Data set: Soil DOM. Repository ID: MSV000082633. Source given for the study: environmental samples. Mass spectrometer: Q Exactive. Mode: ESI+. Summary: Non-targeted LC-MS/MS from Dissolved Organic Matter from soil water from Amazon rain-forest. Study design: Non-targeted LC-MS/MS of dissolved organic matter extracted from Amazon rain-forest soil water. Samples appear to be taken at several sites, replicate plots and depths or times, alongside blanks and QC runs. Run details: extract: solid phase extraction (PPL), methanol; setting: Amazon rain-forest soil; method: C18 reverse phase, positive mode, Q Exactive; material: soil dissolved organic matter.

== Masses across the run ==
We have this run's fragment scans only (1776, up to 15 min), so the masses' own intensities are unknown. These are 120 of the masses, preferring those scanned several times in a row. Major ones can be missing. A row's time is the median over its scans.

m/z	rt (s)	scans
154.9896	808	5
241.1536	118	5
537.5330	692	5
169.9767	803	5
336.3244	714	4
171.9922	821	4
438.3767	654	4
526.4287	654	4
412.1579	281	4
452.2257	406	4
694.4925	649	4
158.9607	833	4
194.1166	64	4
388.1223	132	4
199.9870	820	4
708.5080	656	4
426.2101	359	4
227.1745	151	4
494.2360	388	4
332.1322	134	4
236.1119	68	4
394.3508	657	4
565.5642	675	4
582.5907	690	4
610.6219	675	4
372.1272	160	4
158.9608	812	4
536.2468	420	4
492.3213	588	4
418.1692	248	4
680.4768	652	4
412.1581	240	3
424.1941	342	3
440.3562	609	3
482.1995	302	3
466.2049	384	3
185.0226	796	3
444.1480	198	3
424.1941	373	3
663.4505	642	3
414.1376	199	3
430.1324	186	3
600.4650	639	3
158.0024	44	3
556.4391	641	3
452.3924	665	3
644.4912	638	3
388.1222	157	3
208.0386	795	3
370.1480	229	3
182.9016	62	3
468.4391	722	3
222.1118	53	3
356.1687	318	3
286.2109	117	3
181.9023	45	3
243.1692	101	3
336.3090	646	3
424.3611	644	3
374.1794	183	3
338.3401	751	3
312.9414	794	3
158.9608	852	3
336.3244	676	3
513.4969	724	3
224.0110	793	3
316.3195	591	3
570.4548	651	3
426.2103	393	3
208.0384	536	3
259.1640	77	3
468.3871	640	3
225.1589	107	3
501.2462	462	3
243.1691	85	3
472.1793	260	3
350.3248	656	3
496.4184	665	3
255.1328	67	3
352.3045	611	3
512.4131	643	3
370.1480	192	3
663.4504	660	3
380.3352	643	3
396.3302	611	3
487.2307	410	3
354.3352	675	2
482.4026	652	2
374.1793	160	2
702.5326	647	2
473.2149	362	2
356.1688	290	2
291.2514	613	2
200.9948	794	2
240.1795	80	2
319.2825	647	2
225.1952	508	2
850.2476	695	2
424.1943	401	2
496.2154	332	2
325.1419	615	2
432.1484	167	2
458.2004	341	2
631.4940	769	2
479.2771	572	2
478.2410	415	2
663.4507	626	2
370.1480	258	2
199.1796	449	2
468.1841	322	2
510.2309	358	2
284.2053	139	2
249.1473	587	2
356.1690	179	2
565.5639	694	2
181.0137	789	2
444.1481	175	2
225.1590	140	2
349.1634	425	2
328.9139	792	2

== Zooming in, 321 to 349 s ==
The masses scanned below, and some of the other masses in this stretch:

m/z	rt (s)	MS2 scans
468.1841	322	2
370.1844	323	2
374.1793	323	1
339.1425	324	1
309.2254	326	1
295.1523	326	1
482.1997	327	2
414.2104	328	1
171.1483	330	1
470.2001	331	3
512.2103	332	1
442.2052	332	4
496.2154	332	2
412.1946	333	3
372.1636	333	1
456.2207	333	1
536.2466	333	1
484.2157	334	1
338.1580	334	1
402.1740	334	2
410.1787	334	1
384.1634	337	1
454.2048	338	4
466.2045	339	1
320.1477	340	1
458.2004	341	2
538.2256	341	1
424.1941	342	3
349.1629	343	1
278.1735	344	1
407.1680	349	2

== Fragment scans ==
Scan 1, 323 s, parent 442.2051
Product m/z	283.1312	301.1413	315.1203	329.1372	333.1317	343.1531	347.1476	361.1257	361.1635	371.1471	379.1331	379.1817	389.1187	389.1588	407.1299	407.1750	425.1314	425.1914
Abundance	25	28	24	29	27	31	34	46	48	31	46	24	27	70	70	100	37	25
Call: The ion is C21H32NO9+. (p = 0.99).
Annotated peaks: 389.1588: C21H25O7+ loss of 2 H2O + NH3; 371.1471: C21H23O6+; 361.1635: C20H25O6+; 361.1257: C19H21O7+; 347.1476: C19H23O6+; 343.1531: C20H23O5+; 333.1317: C18H21O6+; 329.1372: C19H21O5+; 315.1203: C18H19O5+; 301.1413: C18H21O4+; 283.1312: C18H19O3+

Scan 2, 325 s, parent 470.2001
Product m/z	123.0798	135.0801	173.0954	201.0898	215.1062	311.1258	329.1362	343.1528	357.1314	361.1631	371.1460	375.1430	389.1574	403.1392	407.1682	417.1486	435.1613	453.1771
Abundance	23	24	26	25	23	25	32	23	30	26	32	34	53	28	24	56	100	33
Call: Likely formula C22H28O10 ([M+NH4]+, ion C22H32NO10+). (p = 0.92).
Annotated peaks: 435.1613: C22H27O9+ loss of H2O + NH3; 407.1682: C21H27O8+ loss of CH5NO2; 389.1574: C21H25O7+; 375.1430: C20H23O7+; 371.1460: C21H23O6+; 361.1631: C20H25O6+ loss of C2H7NO4; 357.1314: C20H21O6+; 343.1528: C20H23O5+; 329.1362: C19H21O5+; 311.1258: C19H19O4+; 215.1062: C14H15O2+; 201.0898: C13H13O2+; 173.0954: C12H13O+; 135.0801: C9H11O+; 123.0798: C8H11O+

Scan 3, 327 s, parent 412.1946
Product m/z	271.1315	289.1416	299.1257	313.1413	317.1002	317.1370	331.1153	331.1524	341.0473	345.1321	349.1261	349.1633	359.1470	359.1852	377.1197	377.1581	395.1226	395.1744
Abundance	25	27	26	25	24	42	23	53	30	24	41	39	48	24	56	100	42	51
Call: Likely formula C20H26O8 ([M+NH4]+, ion C20H30NO8+). (p = 0.96).
Annotated peaks: 377.1581: C20H25O7+ loss of H2O + NH3; 359.1470: C20H23O6+ loss of 2 H2O + NH3; 349.1633: C19H25O6+ loss of CH5NO2; 349.1261: C18H21O7+; 345.1321: C19H21O6+; 331.1524: C19H23O5+; 331.1153: C18H19O6+; 317.1370: C18H21O5+; 317.1002: C17H17O6+; 313.1413: C19H21O4+; 299.1257: C18H19O4+; 289.1416: C17H21O4+ loss of C3H9NO4; 271.1315: C17H19O3+

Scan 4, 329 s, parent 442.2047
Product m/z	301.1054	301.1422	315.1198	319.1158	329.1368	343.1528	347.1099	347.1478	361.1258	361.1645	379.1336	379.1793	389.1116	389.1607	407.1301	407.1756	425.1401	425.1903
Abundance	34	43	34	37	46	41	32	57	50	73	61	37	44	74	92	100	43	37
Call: Likely formula C21H28O9 ([M+NH4]+, ion C21H32NO9+). This scan alone may not settle the call. (p = 0.92).
Annotated peaks: 361.1645: C20H25O6+; 361.1258: C19H21O7+; 347.1478: C19H23O6+; 347.1099: C18H19O7+; 343.1528: C20H23O5+; 329.1368: C19H21O5+; 301.1422: C18H21O4+

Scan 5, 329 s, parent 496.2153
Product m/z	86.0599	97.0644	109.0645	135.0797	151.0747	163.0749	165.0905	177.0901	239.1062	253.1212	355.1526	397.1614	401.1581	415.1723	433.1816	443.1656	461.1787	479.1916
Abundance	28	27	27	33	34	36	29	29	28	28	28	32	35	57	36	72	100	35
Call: The ion is C24H34NO10+. (p = 0.99).
Annotated peaks: 461.1787: C24H29O9+ loss of H2O + NH3; 415.1723: C23H27O7+; 401.1581: C22H25O7+; 397.1614: C23H25O6+; 355.1526: C21H23O5+; 253.1212: C17H17O2+; 239.1062: C16H15O2+; 177.0901: C11H13O2+; 165.0905: C10H13O2+; 163.0749: C10H11O2+; 151.0747: C9H11O2+; 135.0797: C9H11O+; 109.0645: C7H9O+; 97.0644: C6H9O+

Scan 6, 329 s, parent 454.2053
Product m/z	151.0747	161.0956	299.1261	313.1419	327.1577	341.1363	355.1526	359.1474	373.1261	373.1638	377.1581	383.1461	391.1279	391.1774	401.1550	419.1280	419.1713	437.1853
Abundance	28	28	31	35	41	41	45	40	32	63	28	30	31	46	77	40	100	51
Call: Likely formula C22H28O9 ([M+NH4]+, ion C22H32NO9+). (p = 0.93).
Annotated peaks: 383.1461: C22H23O6+; 377.1581: C20H25O7+ loss of C2H7NO2; 373.1638: C21H25O6+; 373.1261: C20H21O7+; 359.1474: C20H23O6+; 355.1526: C21H23O5+; 341.1363: C20H21O5+; 327.1577: C20H23O4+; 313.1419: C19H21O4+; 161.0956: C11H13O+; 151.0747: C9H11O2+

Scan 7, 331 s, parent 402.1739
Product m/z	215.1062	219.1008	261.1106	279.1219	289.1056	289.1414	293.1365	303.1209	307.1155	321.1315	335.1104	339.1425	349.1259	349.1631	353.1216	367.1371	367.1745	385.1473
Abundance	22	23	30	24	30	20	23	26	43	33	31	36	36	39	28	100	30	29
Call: Likely formula C18H24O9 ([M+NH4]+, ion C18H28NO9+). (p = 0.95).
Annotated peaks: 385.1473: C18H25O9+ loss of NH3; 367.1371: C18H23O8+ loss of H2O + NH3; 353.1216: C17H21O8+; 349.1259: C18H21O7+ loss of 2 H2O + NH3; 339.1425: C17H23O7+ loss of CH5NO2; 335.1104: C17H19O7+; 321.1315: C17H21O6+; 307.1155: C16H19O6+; 303.1209: C17H19O5+; 293.1365: C16H21O5+ loss of C2H7NO4; 289.1414: C17H21O4+; 289.1056: C16H17O5+; 279.1219: C15H19O5+ loss of C3H9NO4; 261.1106: C15H17O4+; 219.1008: C13H15O3+ loss of C5H13NO6; 215.1062: C14H15O2+

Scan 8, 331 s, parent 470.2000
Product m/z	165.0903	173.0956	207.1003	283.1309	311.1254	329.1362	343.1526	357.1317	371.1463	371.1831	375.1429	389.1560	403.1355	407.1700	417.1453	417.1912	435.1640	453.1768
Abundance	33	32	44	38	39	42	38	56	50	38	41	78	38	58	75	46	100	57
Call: Likely formula C22H28O10 ([M+NH4]+, ion C22H32NO10+). (p = 0.91).
Annotated peaks: 435.1640: C22H27O9+ loss of H2O + NH3; 407.1700: C21H27O8+ loss of CH5NO2; 403.1355: C21H23O8+; 375.1429: C20H23O7+; 371.1463: C21H23O6+; 357.1317: C20H21O6+; 343.1526: C20H23O5+; 329.1362: C19H21O5+; 311.1254: C19H19O4+; 207.1003: C12H15O3+; 173.0956: C12H13O+; 165.0903: C10H13O2+

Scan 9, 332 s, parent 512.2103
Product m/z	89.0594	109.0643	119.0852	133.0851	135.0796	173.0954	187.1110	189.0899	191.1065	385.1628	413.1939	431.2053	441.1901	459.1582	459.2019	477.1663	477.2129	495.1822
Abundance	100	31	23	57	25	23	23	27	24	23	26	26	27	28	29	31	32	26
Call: Best ion formula, uncertain: C24H34NO11+. (p = 0.59).
Annotated peaks: 495.1822: C24H31O11+ loss of NH3; 385.1628: C22H25O6+; 191.1065: C12H15O2+; 189.0899: C12H13O2+; 187.1110: C13H15O+; 173.0954: C12H13O+; 135.0796: C9H11O+; 133.0851: C6H13O3+; 119.0852: C9H11+; 109.0643: C7H9O+; 89.0594: C4H9O2+

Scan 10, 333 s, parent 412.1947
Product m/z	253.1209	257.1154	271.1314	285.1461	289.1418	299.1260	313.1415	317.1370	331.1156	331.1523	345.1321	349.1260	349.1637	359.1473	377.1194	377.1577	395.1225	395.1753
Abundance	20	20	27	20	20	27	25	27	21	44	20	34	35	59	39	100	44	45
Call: Likely formula C20H26O8 ([M+NH4]+, ion C20H30NO8+). (p = 0.97).
Annotated peaks: 377.1577: C20H25O7+ loss of H2O + NH3; 359.1473: C20H23O6+ loss of 2 H2O + NH3; 349.1637: C19H25O6+ loss of CH5NO2; 349.1260: C18H21O7+; 345.1321: C19H21O6+; 331.1523: C19H23O5+; 331.1156: C18H19O6+; 317.1370: C18H21O5+; 313.1415: C19H21O4+; 299.1260: C18H19O4+; 289.1418: C17H21O4+ loss of C3H9NO4; 285.1461: C18H21O3+; 271.1314: C17H19O3+; 253.1209: C17H17O2+

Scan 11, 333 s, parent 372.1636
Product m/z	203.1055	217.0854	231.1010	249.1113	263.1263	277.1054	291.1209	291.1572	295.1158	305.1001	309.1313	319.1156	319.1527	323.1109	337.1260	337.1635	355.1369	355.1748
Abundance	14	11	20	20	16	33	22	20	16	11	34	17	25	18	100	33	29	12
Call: Likely formula C17H22O8 ([M+NH4]+, ion C17H26NO8+). (p = 0.97).
Annotated peaks: 355.1369: C17H23O8+ loss of NH3; 337.1260: C17H21O7+ loss of H2O + NH3; 323.1109: C16H19O7+; 319.1156: C17H19O6+ loss of 2 H2O + NH3; 309.1313: C16H21O6+ loss of CH5NO2; 305.1001: C16H17O6+; 295.1158: C15H19O6+ loss of C2H7NO2; 291.1209: C16H19O5+; 277.1054: C15H17O5+; 263.1263: C15H19O4+ loss of C2H7NO4; 249.1113: C14H17O4+ loss of C3H9NO4; 231.1010: C14H15O3+; 203.1055: C13H15O2+ loss of C4H11NO6

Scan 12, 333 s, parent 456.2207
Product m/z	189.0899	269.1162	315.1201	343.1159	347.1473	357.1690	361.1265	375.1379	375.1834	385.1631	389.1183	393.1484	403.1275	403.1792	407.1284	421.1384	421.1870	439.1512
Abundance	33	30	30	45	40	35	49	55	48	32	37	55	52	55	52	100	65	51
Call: Likely formula C22H30O9 ([M+NH4]+, ion C22H34NO9+).

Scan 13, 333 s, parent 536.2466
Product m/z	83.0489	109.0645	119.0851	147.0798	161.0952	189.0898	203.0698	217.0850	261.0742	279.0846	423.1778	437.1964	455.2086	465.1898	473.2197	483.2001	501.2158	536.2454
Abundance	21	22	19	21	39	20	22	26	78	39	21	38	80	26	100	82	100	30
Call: Likely formula C27H34O10 ([M+NH4]+, ion C27H38NO10+). (p = 0.80).
Annotated peaks: 536.2454: C27H38NO10+ (precursor); 483.2001: C27H31O8+ loss of 2 H2O + NH3; 465.1898: C27H29O7+; 423.1778: C25H27O6+; 279.0846: C14H15O6+; 261.0742: C14H13O5+; 217.0850: C13H13O3+; 203.0698: C12H11O3+; 189.0898: C12H13O2+; 161.0952: C11H13O+; 147.0798: C10H11O+; 119.0851: C9H11+; 109.0645: C7H9O+; 83.0489: C5H7O+
Chance of each structure for C27H34O10 [M+NH4]+: COC(=O)C(O)C1C2(C)CC3(O)C4C(OC56CC(=O)OC(c7ccoc7)C5(C)CCC(C13C)C46O)C2O (0.38); COC(=O)C(O)C1C(C)(C)C(=O)C2(O)CC34OC2(O)C1(C)C3CCC1(C)C(c2ccoc2)OC(=O)CC14 (0.09); other (0.53)

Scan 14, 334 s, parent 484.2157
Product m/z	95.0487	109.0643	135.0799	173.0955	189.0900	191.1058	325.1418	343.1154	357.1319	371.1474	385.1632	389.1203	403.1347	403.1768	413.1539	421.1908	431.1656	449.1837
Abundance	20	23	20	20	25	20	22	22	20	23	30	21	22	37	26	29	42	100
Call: The ion is C23H34NO10+. (p = 0.99).
Annotated peaks: 421.1908: C18H31NO10+•; 389.1203: C20H21O8+; 385.1632: C22H25O6+; 371.1474: C21H23O6+; 357.1319: C20H21O6+; 325.1418: C20H21O4+; 191.1058: C12H15O2+; 189.0900: C12H13O2+; 173.0955: C12H13O+; 135.0799: C9H11O+; 109.0643: C7H9O+; 95.0487: C6H7O+

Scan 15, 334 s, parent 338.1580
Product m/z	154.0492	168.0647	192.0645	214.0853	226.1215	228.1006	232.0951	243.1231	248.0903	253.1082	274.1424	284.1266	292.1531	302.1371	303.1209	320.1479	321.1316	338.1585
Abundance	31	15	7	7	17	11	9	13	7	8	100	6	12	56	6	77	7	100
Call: Likely formula C17H23NO6 ([M+H]+, ion C17H24NO6+). (p = 0.98).
Annotated peaks: 338.1585: C17H24NO6+ (precursor); 321.1316: C17H21O6+ loss of NH3; 320.1479: C17H22NO5+ loss of H2O; 303.1209: C17H19O5+ loss of H2O + NH3; 302.1371: C17H20NO4+ loss of 2 H2O; 292.1531: C16H22NO4+ loss of CH2O2; 284.1266: C17H18NO3+ loss of 3 H2O; 274.1424: C16H20NO3+ loss of CH2O2 + H2O; 248.0903: C13H14NO4+ loss of C4H10O2; 232.0951: C13H14NO3+ loss of C4H10O3; 228.1006: C14H14NO2+; 226.1215: C15H16NO+; 192.0645: C10H10NO3+ loss of C7H14O3; 168.0647: C8H10NO3+ loss of C9H14O3; 154.0492: C7H8NO3+ loss of C10H16O3

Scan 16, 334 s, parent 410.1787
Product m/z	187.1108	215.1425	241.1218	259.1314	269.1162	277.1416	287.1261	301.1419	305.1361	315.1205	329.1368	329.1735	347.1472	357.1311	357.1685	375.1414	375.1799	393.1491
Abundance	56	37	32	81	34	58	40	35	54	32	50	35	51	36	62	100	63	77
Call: Likely formula C20H24O8 ([M+NH4]+, ion C20H28NO8+). (p = 0.90).
Annotated peaks: 375.1414: C20H23O7+ loss of H2O + NH3; 357.1311: C20H21O6+ loss of 2 H2O + NH3; 347.1472: C19H23O6+ loss of CH5NO2; 329.1368: C19H21O5+; 315.1205: C18H19O5+; 305.1361: C17H21O5+ loss of C3H7NO3; 301.1419: C18H21O4+ loss of C2H7NO4; 287.1261: C17H19O4+ loss of C3H9NO4; 277.1416: C16H21O4+ loss of C4H7NO4; 269.1162: C17H17O3+; 259.1314: C16H19O3+ loss of C4H9NO5; 241.1218: C16H17O2+ loss of C4H11NO6; 215.1425: C15H19O+ loss of C5H9NO7; 187.1108: C13H15O+

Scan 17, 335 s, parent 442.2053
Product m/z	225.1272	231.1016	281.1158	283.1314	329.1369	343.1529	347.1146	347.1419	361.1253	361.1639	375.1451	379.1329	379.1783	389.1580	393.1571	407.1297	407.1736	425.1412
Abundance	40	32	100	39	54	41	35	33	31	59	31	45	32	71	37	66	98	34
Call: Likely formula C21H28O9 ([M+NH4]+, ion C21H32NO9+). (p = 0.93).
Annotated peaks: 389.1580: C21H25O7+ loss of 2 H2O + NH3; 361.1639: C20H25O6+; 361.1253: C19H21O7+; 343.1529: C20H23O5+; 329.1369: C19H21O5+; 283.1314: C18H19O3+; 281.1158: C18H17O3+; 231.1016: C14H15O3+; 225.1272: C16H17O+

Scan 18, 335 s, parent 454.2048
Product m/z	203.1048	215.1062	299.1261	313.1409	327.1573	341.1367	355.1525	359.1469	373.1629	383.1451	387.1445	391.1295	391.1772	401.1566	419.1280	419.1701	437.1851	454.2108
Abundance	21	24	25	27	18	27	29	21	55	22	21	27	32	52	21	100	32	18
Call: Likely formula C22H28O9 ([M+NH4]+, ion C22H32NO9+). (p = 0.93).
Annotated peaks: 419.1701: C22H27O8+ loss of H2O + NH3; 401.1566: C22H25O7+ loss of 2 H2O + NH3; 373.1629: C21H25O6+; 359.1469: C20H23O6+; 355.1525: C21H23O5+; 341.1367: C20H21O5+; 327.1573: C20H23O4+; 313.1409: C19H21O4+; 215.1062: C14H15O2+; 203.1048: C13H15O2+

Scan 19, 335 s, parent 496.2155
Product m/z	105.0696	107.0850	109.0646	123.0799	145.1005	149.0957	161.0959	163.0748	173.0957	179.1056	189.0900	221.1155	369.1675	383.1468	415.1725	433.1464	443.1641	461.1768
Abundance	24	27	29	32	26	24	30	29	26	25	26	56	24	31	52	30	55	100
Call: Best ion formula, uncertain: C24H34NO10+. (p = 0.76).
Annotated peaks: 461.1768: C24H29O9+ loss of H2O + NH3; 433.1464: C22H25O9+; 415.1725: C23H27O7+; 383.1468: C22H23O6+; 369.1675: C22H25O5+; 221.1155: C13H17O3+; 189.0900: C12H13O2+; 179.1056: C11H15O2+; 173.0957: C12H13O+; 163.0748: C10H11O2+; 161.0959: C11H13O+; 149.0957: C10H13O+; 145.1005: C11H13+; 123.0799: C8H11O+; 109.0646: C7H9O+; 107.0850: C8H11+; 105.0696: C8H9+

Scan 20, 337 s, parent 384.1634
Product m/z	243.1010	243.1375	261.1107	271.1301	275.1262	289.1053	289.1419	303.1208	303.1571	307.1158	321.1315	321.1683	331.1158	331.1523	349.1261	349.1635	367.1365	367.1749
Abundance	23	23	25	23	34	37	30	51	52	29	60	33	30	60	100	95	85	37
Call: Likely formula C18H22O8 ([M+NH4]+, ion C18H26NO8+). (p = 0.94).
Annotated peaks: 367.1365: C18H23O8+ loss of NH3; 349.1261: C18H21O7+ loss of H2O + NH3; 331.1158: C18H19O6+ loss of 2 H2O + NH3; 321.1315: C17H21O6+ loss of CH5NO2; 307.1158: C16H19O6+ loss of C2H7NO2; 303.1208: C17H19O5+; 289.1419: C17H21O4+ loss of CH5NO4; 289.1053: C16H17O5+; 275.1262: C16H19O4+ loss of C2H7NO4; 261.1107: C15H17O4+ loss of C3H9NO4; 243.1375: C16H19O2+ loss of C2H7NO6; 243.1010: C15H15O3+

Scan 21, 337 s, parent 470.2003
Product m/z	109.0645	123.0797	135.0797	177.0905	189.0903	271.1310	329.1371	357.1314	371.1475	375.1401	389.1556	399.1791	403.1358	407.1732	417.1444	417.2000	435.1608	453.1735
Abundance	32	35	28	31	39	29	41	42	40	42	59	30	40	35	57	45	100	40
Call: Likely formula C22H28O10 ([M+NH4]+, ion C22H32NO10+). (p = 0.89).
Annotated peaks: 453.1735: C22H29O10+ loss of NH3; 403.1358: C21H23O8+; 371.1475: C21H23O6+; 357.1314: C20H21O6+; 329.1371: C19H21O5+; 271.1310: C17H19O3+ loss of C5H13NO7; 189.0903: C12H13O2+; 177.0905: C11H13O2+; 135.0797: C9H11O+; 123.0797: C8H11O+; 109.0645: C7H9O+

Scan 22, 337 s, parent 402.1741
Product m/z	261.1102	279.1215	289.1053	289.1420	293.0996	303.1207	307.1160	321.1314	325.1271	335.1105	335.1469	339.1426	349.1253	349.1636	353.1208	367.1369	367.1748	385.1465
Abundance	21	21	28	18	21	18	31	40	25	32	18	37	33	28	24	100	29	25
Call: Likely formula C18H24O9 ([M+NH4]+, ion C18H28NO9+). (p = 0.95).
Annotated peaks: 385.1465: C18H25O9+ loss of NH3; 367.1369: C18H23O8+ loss of H2O + NH3; 353.1208: C17H21O8+; 349.1253: C18H21O7+ loss of 2 H2O + NH3; 339.1426: C17H23O7+ loss of CH5NO2; 335.1105: C17H19O7+; 325.1271: C16H21O7+ loss of C2H7NO2; 321.1314: C17H21O6+; 307.1160: C16H19O6+; 303.1207: C17H19O5+; 293.0996: C15H17O6+; 289.1420: C17H21O4+; 289.1053: C16H17O5+; 279.1215: C15H19O5+ loss of C3H9NO4; 261.1102: C15H17O4+

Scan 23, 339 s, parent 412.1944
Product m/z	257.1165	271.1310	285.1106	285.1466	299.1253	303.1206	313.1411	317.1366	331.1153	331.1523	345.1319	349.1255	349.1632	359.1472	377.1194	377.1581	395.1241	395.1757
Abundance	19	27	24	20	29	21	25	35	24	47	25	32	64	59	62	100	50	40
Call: Likely formula C20H26O8 ([M+NH4]+, ion C20H30NO8+). (p = 0.95).
Annotated peaks: 377.1581: C20H25O7+ loss of H2O + NH3; 359.1472: C20H23O6+ loss of 2 H2O + NH3; 349.1632: C19H25O6+ loss of CH5NO2; 349.1255: C18H21O7+; 345.1319: C19H21O6+; 331.1523: C19H23O5+; 331.1153: C18H19O6+; 317.1366: C18H21O5+; 313.1411: C19H21O4+; 303.1206: C17H19O5+; 299.1253: C18H19O4+; 285.1466: C18H21O3+; 285.1106: C17H17O4+; 271.1310: C17H19O3+

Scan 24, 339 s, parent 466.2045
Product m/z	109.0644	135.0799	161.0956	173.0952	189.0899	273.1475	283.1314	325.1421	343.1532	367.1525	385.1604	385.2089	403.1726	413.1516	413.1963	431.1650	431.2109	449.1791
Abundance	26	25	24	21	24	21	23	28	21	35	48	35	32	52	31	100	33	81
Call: Likely formula C23H28O9 ([M+NH4]+, ion C23H32NO9+). (p = 0.91).
Annotated peaks: 449.1791: C23H29O9+ loss of NH3; 403.1726: C22H27O7+ loss of CH5NO2; 367.1525: C22H23O5+; 343.1532: C20H23O5+ loss of C3H9NO4; 325.1421: C20H21O4+; 283.1314: C18H19O3+ loss of C5H13NO6; 273.1475: C17H21O3+ loss of C6H11NO6; 189.0899: C12H13O2+; 173.0952: C12H13O+; 161.0956: C11H13O+; 135.0799: C9H11O+; 109.0644: C7H9O+

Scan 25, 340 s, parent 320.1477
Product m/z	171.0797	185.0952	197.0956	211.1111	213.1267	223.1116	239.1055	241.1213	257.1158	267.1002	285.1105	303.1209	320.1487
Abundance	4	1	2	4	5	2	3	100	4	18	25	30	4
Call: Likely formula C17H18O5 ([M+NH4]+, ion C17H22NO5+). (p = 0.97).
Annotated peaks: 320.1487: C17H22NO5+ (precursor); 303.1209: C17H19O5+ loss of NH3; 285.1105: C17H17O4+ loss of H2O + NH3; 267.1002: C17H15O3+ loss of 2 H2O + NH3; 241.1213: C16H17O2+ loss of CH5NO3; 213.1267: C15H17O+ loss of C2H5NO4; 211.1111: C15H15O+ loss of C2H7NO4; 171.0797: C12H11O+ loss of C5H11NO4
Chance of each structure for C17H18O5 [M+NH4]+: COc1cccc2c1C1OC(=O)C3(CCC=C(C)C2O)OC13 (in silico) (0.08); Clavilactone I, COc1ccc(O)c2c1C1OC(=O)C3(CCC=C(C)C2)OC13 (0.06); other (0.86)

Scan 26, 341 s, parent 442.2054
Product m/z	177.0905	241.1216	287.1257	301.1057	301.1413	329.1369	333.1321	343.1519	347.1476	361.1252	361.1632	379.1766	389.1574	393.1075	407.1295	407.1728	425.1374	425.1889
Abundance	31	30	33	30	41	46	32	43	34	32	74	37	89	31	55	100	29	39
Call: Likely formula C21H28O9 ([M+NH4]+, ion C21H32NO9+). (p = 0.94).
Annotated peaks: 389.1574: C21H25O7+ loss of 2 H2O + NH3; 361.1632: C20H25O6+; 361.1252: C19H21O7+; 347.1476: C19H23O6+; 343.1519: C20H23O5+; 333.1321: C18H21O6+; 329.1369: C19H21O5+; 301.1413: C18H21O4+; 241.1216: C16H17O2+; 177.0905: C11H13O2+

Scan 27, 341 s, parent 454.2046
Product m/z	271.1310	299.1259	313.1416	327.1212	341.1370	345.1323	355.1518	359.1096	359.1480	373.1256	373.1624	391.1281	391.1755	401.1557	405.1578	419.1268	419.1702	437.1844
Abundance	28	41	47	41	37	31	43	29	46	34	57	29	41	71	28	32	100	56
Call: Likely formula C22H28O9 ([M+NH4]+, ion C22H32NO9+). (p = 0.92).
Annotated peaks: 419.1702: C22H27O8+ loss of H2O + NH3; 373.1624: C21H25O6+; 373.1256: C20H21O7+; 359.1480: C20H23O6+; 359.1096: C19H19O7+; 355.1518: C21H23O5+; 345.1323: C19H21O6+; 341.1370: C20H21O5+; 327.1212: C19H19O5+; 313.1416: C19H21O4+; 271.1310: C17H19O3+ loss of C5H13NO6

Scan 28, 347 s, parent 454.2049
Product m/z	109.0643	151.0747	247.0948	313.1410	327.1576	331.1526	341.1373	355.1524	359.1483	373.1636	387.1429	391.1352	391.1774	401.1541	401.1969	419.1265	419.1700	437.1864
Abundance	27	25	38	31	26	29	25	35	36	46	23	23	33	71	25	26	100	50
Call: Likely formula C22H28O9 ([M+NH4]+, ion C22H32NO9+). (p = 0.89).
Annotated peaks: 419.1700: C22H27O8+ loss of H2O + NH3; 387.1429: C21H23O7+; 373.1636: C21H25O6+; 359.1483: C20H23O6+; 355.1524: C21H23O5+; 341.1373: C20H21O5+; 331.1526: C19H23O5+ loss of C3H9NO4; 327.1576: C20H23O4+; 313.1410: C19H21O4+; 247.0948: C14H15O4+; 151.0747: C9H11O2+; 109.0643: C7H9O+

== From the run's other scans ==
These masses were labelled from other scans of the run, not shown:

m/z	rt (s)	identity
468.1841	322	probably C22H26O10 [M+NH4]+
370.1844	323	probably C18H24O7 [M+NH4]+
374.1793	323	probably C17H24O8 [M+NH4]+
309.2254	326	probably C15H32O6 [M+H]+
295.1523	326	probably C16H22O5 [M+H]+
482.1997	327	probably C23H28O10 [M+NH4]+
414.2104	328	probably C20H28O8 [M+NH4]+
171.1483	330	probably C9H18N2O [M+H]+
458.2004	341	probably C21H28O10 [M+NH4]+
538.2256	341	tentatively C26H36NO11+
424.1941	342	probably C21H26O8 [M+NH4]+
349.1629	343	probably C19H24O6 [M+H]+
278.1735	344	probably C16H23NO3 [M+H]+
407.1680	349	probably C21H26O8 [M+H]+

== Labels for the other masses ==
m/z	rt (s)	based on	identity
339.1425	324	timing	probably [M+H-H2O]+ of the molecule that gives 374.1793 (C17H24O8)
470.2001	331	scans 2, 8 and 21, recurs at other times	probably C22H28O10 [M+NH4]+ (perhaps background, or a peak's tail)
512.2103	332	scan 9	tentatively C24H34NO11+
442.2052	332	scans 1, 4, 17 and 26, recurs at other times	probably C21H28O9 [M+NH4]+ (perhaps background, or a peak's tail)
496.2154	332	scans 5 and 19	C24H34NO10+
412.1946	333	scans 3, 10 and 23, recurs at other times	probably C20H26O8 [M+NH4]+ (perhaps background, or a peak's tail)
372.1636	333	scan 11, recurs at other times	probably C17H22O8 [M+NH4]+ (perhaps background, or a peak's tail)
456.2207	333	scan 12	probably C22H30O9 [M+NH4]+
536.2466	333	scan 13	probably C27H34O10 [M+NH4]+
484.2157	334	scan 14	C23H34NO10+
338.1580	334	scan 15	probably C17H23NO6 [M+H]+
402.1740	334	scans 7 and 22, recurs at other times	probably C18H24O9 [M+NH4]+ (perhaps background, or a peak's tail)
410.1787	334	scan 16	probably C20H24O8 [M+NH4]+
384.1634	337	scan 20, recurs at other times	probably C18H22O8 [M+NH4]+ (perhaps background, or a peak's tail)
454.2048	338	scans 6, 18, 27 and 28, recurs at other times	probably C22H28O9 [M+NH4]+ (perhaps background, or a peak's tail)
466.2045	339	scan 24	probably C23H28O9 [M+NH4]+
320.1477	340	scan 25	probably C17H18O5 [M+NH4]+

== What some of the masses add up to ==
- At 323 s, 2 masses probably come from one molecule, C17H24O8: 374.1793 [M+NH4]+ and 339.1425 [M+H-H2O]+.